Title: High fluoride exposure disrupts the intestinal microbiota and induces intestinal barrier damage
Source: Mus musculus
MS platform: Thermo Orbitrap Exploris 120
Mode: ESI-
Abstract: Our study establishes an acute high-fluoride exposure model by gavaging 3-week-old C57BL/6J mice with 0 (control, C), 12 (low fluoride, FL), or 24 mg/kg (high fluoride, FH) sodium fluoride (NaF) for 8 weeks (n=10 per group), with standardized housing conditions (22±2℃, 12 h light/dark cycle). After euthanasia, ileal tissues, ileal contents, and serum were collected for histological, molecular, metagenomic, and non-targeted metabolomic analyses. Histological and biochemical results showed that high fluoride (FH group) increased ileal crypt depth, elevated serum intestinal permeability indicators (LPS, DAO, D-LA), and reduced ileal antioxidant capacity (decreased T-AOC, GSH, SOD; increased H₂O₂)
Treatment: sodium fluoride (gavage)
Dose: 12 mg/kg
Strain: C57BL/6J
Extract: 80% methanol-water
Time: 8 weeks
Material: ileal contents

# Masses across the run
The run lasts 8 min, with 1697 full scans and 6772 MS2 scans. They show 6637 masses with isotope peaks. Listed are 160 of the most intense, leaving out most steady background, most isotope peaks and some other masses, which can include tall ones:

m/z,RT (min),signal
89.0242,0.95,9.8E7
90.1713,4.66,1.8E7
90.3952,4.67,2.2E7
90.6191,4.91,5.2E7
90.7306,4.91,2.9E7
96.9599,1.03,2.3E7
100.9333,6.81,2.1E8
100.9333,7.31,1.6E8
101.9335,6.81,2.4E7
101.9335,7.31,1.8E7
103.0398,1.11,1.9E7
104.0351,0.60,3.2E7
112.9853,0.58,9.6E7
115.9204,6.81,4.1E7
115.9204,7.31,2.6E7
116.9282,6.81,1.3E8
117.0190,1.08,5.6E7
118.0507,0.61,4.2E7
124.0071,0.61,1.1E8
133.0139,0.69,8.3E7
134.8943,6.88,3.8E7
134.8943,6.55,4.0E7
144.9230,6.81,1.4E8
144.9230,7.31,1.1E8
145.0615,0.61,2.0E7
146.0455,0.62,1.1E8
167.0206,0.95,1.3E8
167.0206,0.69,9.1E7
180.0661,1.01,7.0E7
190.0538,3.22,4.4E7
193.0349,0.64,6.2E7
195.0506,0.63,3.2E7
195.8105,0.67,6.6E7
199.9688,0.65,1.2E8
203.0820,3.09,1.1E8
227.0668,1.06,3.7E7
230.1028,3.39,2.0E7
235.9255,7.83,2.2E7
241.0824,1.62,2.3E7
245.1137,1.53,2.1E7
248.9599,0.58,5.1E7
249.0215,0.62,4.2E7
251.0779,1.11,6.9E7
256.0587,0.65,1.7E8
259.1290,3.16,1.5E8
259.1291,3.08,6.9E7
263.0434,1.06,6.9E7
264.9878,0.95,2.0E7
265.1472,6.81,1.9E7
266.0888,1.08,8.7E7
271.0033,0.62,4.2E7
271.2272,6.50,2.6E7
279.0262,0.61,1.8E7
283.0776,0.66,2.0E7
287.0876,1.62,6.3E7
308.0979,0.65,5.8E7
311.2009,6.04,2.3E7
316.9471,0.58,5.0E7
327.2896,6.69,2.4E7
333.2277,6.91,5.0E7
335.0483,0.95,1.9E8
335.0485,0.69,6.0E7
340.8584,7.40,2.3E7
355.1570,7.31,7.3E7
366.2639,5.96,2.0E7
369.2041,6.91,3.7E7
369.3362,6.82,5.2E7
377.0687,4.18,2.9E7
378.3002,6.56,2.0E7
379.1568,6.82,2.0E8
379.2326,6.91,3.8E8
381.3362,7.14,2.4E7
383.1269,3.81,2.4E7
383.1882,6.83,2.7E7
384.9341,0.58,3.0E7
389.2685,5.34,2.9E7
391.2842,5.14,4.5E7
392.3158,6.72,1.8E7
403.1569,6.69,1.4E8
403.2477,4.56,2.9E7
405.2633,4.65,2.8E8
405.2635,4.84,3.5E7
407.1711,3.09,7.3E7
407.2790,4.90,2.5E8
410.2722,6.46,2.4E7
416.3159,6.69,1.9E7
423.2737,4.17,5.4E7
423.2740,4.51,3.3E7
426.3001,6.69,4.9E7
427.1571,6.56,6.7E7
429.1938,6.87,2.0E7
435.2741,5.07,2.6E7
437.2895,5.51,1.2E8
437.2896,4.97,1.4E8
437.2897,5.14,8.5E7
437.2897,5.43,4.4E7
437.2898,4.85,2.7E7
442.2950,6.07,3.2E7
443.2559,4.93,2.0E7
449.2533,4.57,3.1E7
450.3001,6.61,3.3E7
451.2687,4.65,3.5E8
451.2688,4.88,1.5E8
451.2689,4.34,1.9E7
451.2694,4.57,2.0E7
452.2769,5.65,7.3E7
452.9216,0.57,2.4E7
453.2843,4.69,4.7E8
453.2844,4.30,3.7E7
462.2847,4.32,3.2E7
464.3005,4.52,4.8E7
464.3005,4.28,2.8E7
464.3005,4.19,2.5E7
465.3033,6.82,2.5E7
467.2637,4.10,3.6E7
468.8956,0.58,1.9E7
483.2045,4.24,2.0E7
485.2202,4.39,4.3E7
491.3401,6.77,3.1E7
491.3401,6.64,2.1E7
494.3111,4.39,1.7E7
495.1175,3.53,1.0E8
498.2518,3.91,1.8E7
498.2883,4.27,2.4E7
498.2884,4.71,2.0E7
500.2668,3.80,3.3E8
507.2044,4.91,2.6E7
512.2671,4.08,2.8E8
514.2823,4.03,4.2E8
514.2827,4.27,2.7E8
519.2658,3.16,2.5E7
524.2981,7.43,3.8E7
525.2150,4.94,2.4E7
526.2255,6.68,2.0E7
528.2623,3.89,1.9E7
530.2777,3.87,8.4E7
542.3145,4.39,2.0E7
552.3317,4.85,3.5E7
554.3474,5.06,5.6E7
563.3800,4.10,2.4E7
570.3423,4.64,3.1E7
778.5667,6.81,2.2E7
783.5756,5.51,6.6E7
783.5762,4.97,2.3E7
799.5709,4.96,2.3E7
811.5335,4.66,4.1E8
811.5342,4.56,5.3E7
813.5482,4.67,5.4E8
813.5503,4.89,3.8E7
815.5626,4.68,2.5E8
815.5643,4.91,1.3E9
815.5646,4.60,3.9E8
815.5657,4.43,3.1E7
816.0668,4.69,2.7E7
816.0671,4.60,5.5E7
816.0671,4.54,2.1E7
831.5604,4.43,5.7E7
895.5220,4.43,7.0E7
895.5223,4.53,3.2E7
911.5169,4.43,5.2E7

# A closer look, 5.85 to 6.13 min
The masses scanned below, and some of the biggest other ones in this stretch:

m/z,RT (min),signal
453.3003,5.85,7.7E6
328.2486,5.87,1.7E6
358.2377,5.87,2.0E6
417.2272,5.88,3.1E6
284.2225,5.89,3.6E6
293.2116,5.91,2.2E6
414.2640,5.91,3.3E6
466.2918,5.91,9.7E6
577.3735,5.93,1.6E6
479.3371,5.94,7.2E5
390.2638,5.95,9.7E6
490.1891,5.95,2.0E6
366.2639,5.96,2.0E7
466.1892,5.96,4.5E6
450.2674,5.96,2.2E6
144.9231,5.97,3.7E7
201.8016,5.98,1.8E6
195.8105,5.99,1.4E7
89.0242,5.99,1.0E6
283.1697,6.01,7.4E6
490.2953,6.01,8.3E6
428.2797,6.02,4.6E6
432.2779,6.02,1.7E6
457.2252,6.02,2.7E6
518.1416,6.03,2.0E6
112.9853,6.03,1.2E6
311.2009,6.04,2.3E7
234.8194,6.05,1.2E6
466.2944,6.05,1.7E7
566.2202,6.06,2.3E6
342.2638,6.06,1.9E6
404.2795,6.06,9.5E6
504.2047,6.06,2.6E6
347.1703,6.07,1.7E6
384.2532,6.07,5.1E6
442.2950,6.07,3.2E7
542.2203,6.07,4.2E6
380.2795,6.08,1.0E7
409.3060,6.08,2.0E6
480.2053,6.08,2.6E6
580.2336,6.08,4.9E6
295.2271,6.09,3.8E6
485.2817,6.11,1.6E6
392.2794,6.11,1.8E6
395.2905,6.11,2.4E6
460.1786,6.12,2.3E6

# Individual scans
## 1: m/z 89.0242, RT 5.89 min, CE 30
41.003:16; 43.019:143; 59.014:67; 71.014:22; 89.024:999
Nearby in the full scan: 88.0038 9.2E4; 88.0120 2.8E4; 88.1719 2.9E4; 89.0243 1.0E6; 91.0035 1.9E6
Composition C3H5O3-; not identified further. Possibly formed in the source.
Peak assignments:
m/z 41.003 C2HO-
m/z 43.019 C2H3O-
m/z 59.014 C2H3O2-
m/z 71.014 C3H3O2-
m/z 89.024 C3H5O3- precursor

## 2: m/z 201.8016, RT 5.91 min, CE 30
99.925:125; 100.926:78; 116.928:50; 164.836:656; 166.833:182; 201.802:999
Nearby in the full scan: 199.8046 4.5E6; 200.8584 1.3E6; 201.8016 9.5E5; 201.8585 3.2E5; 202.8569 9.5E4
Likely inorganic or metal-containing ion.

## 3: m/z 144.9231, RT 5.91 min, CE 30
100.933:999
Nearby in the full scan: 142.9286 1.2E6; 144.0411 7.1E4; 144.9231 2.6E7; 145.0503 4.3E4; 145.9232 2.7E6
Likely inorganic or metal-containing ion. This scan alone may not settle the call.

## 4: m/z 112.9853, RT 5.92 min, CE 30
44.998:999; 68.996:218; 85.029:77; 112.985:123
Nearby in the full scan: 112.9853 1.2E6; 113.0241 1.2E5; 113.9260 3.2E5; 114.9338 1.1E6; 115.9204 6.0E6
Composition C2F3O2-; not identified further. Much of the strong signal is not assigned to this ion.

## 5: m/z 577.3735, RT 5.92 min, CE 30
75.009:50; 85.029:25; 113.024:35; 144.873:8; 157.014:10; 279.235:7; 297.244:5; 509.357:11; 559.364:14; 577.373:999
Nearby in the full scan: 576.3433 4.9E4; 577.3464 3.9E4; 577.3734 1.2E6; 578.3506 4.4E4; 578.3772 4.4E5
Likely formula C33H54O8 ([M-H]-, ion C33H53O8-).
Peak assignments:
m/z 75.009 C2H3O3-
m/z 85.029 C4H5O2-
m/z 113.024 C5H5O3-
m/z 157.014 C6H5O5-
m/z 559.364 C33H51O7-
m/z 577.373 C33H53O8- precursor
Candidates for C33H54O8 [M-H]-, with the chance of each:
CC(C)CC(=O)CC(C)C1CCC2C3CCC4CC(OC5OC(C(=O)O)C(O)C(O)C5O)CCC4(C)C3CCC12C, p=5%
CC(CCCC(C)(C)O)C1CCC2C3CC=C4CC(OC5OC(C(=O)O)C(O)C(O)C5O)CCC4(C)C3CCC12C (in silico), p=5%
not listed, p=90%

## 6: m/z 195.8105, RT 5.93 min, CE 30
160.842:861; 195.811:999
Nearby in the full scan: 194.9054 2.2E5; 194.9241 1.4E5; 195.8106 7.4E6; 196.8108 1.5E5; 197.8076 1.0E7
Likely inorganic or metal-containing ion. This scan alone may not settle the call.

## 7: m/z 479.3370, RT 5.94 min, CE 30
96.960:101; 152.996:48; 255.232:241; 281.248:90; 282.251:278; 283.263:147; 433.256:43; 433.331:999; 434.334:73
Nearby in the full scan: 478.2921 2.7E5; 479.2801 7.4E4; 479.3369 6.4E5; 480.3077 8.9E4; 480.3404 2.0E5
Tentative composition C28H47O6-.
Peak assignments:
m/z 255.232 C16H31O2-
m/z 281.248 C18H33O2-
m/z 283.263 C18H35O2-
m/z 433.331 C27H45O4-

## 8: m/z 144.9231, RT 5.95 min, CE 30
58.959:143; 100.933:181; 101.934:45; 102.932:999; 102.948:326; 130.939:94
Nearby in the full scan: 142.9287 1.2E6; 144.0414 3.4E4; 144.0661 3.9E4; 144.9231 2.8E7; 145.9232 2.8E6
Likely inorganic or metal-containing ion.

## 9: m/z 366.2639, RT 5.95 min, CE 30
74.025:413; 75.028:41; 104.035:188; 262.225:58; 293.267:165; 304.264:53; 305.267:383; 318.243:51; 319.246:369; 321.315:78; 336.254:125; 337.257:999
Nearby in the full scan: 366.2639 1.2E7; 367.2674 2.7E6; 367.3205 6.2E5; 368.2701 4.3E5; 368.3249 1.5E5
Composition C21H36NO4-; not identified further. Much of the strong signal is not assigned to this ion.

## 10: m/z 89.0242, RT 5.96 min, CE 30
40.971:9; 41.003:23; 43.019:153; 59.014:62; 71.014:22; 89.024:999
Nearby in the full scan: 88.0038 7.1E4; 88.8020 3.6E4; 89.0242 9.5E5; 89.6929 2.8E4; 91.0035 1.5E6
Composition C3H5O3-; not identified further. Possibly formed in the source.
Peak assignments:
m/z 41.003 C2HO-
m/z 43.019 C2H3O-
m/z 59.014 C2H3O2-
m/z 71.014 C3H3O2-
m/z 89.024 C3H5O3- precursor

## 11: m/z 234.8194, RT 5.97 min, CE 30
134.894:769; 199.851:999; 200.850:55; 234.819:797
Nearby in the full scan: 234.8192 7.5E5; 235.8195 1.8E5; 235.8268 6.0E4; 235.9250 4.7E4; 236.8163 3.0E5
Likely inorganic or metal-containing ion.

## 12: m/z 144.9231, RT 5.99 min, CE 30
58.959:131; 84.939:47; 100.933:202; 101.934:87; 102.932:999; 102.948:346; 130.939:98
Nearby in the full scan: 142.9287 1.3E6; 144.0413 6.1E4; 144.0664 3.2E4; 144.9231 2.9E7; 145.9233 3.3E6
Likely inorganic or metal-containing ion.

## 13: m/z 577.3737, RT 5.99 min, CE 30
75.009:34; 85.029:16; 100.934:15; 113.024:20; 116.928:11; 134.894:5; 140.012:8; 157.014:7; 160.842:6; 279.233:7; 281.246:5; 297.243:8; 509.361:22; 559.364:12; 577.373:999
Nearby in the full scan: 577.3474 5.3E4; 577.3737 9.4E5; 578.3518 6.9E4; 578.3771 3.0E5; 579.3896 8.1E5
Likely formula C33H54O8 ([M-H]-, ion C33H53O8-).
Peak assignments:
m/z 75.009 C2H3O3-
m/z 85.029 C4H5O2-
m/z 113.024 C5H5O3-
m/z 140.012 C6H4O4-•
m/z 157.014 C6H5O5-
m/z 279.233 C18H31O2-
m/z 297.243 C18H33O3-
m/z 559.364 C33H51O7-
m/z 577.373 C33H53O8- precursor
Candidates for C33H54O8 [M-H]-, with the chance of each:
CC(C)CC(=O)CC(C)C1CCC2C3CCC4CC(OC5OC(C(=O)O)C(O)C(O)C5O)CCC4(C)C3CCC12C, p=5%
CC(CCCC(C)(C)O)C1CCC2C3CC=C4CC(OC5OC(C(=O)O)C(O)C(O)C5O)CCC4(C)C3CCC12C (in silico), p=5%
not listed, p=90%

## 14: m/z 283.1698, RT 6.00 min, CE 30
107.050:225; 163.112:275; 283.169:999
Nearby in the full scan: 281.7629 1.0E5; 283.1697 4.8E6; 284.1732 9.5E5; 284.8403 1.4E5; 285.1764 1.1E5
Likely formula C19H24O2 ([M-H]-, ion C19H23O2-).
Peak assignments:
m/z 107.050 C7H7O-
m/z 163.112 C11H15O-
m/z 283.169 C19H23O2- precursor
Candidates for C19H24O2 [M-H]-, with the chance of each:
Cc1ccc(O)c(Cc2cc(C)cc(C(C)(C)C)c2O)c1, p=47%
not listed, p=53%

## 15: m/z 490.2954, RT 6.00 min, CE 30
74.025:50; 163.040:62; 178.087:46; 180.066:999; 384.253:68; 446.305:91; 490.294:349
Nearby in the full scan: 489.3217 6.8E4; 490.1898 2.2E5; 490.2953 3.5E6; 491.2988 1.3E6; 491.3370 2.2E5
Likely formula C31H41NO4 ([M-H]-, ion C31H40NO4-).
Peak assignments:
m/z 74.025 C2H4NO2-
m/z 163.040 C9H7O3-
m/z 178.087 C10H12NO2-
m/z 180.066 C9H10NO3-
m/z 384.253 C24H34NO3-
m/z 446.305 C30H40NO2-
m/z 490.294 C31H40NO4- precursor

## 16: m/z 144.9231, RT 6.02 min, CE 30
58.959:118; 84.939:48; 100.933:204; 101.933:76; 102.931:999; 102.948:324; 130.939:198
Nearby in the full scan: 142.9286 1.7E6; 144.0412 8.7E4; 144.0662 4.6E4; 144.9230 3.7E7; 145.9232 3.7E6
Likely inorganic or metal-containing ion.

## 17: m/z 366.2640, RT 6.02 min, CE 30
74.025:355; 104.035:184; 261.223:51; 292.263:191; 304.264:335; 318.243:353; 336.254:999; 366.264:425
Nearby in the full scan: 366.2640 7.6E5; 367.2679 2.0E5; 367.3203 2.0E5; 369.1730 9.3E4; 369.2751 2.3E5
Composition C21H36NO4-; not identified further.
Peak assignments:
m/z 74.025 C2H4NO2-
m/z 104.035 C3H6NO3-
m/z 261.223 C18H29O-
m/z 292.263 C19H34NO-
m/z 304.264 C20H34NO-
m/z 318.243 C20H32NO2-
m/z 336.254 C20H34NO3-
m/z 366.264 C21H36NO4- precursor

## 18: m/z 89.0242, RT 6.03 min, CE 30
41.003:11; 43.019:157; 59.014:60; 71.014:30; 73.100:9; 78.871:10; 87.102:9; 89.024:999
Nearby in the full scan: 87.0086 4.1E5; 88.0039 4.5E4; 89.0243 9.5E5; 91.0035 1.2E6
Composition C3H5O3-; not identified further.
Peak assignments:
m/z 41.003 C2HO-
m/z 43.019 C2H3O-
m/z 59.014 C2H3O2-
m/z 71.014 C3H3O2-
m/z 89.024 C3H5O3- precursor

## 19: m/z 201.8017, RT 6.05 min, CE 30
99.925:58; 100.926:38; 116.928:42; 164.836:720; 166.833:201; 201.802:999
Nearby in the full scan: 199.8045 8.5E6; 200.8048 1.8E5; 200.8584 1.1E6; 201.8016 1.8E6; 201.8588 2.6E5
Likely inorganic or metal-containing ion.

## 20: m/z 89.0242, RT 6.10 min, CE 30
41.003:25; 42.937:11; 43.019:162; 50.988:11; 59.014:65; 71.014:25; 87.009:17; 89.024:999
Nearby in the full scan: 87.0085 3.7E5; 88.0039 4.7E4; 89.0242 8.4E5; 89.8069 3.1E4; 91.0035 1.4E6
Composition C3H5O3-; not identified further.
Peak assignments:
m/z 41.003 C2HO-
m/z 43.019 C2H3O-
m/z 59.014 C2H3O2-
m/z 71.014 C3H3O2-
m/z 89.024 C3H5O3- precursor

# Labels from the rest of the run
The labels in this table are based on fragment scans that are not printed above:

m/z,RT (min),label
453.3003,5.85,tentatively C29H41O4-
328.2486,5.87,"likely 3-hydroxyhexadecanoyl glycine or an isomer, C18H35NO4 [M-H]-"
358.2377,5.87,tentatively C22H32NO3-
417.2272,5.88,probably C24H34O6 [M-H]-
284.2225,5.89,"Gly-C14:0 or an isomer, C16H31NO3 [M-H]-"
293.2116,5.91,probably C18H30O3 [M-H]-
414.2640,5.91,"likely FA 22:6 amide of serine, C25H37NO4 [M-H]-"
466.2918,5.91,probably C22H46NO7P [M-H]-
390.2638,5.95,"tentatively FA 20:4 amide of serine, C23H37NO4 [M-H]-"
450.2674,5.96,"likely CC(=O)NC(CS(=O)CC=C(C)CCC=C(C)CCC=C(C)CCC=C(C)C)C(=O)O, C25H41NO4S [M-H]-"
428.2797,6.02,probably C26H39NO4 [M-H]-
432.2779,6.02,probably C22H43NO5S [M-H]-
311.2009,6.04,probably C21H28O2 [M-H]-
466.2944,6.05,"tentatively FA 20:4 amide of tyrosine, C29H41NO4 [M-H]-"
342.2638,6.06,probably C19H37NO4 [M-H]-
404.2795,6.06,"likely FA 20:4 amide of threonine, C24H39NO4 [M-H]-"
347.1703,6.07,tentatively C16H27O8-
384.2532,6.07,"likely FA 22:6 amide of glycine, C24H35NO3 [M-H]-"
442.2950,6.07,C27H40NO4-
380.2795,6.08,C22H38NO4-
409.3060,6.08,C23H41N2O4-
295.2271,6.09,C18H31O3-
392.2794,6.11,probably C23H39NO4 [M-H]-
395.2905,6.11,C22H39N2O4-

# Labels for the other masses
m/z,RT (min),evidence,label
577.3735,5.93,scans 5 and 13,probably C33H54O8 [M-H]-
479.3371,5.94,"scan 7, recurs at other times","tentatively C28H47O6- (perhaps background, or a peak's tail)"
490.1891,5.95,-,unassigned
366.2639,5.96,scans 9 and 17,probably C21H36NO4- (the spectrum may be mixed)
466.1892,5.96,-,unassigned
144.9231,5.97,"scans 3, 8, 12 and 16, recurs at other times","probably an inorganic or metal-containing ion (perhaps background, or a peak's tail)"
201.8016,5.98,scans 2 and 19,probably an inorganic or metal-containing ion
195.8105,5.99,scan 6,probably an inorganic or metal-containing ion
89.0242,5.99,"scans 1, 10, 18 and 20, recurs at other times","C3H5O3- (perhaps background, or a peak's tail)"
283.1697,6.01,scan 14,probably C19H24O2 [M-H]-
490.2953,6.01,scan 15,probably C31H41NO4 [M-H]-
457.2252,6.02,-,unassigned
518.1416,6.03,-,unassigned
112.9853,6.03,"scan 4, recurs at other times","probably C2F3O2- (the spectrum may be mixed) (perhaps background, or a peak's tail)"
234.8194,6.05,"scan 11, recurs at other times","probably an inorganic or metal-containing ion (perhaps background, or a peak's tail)"
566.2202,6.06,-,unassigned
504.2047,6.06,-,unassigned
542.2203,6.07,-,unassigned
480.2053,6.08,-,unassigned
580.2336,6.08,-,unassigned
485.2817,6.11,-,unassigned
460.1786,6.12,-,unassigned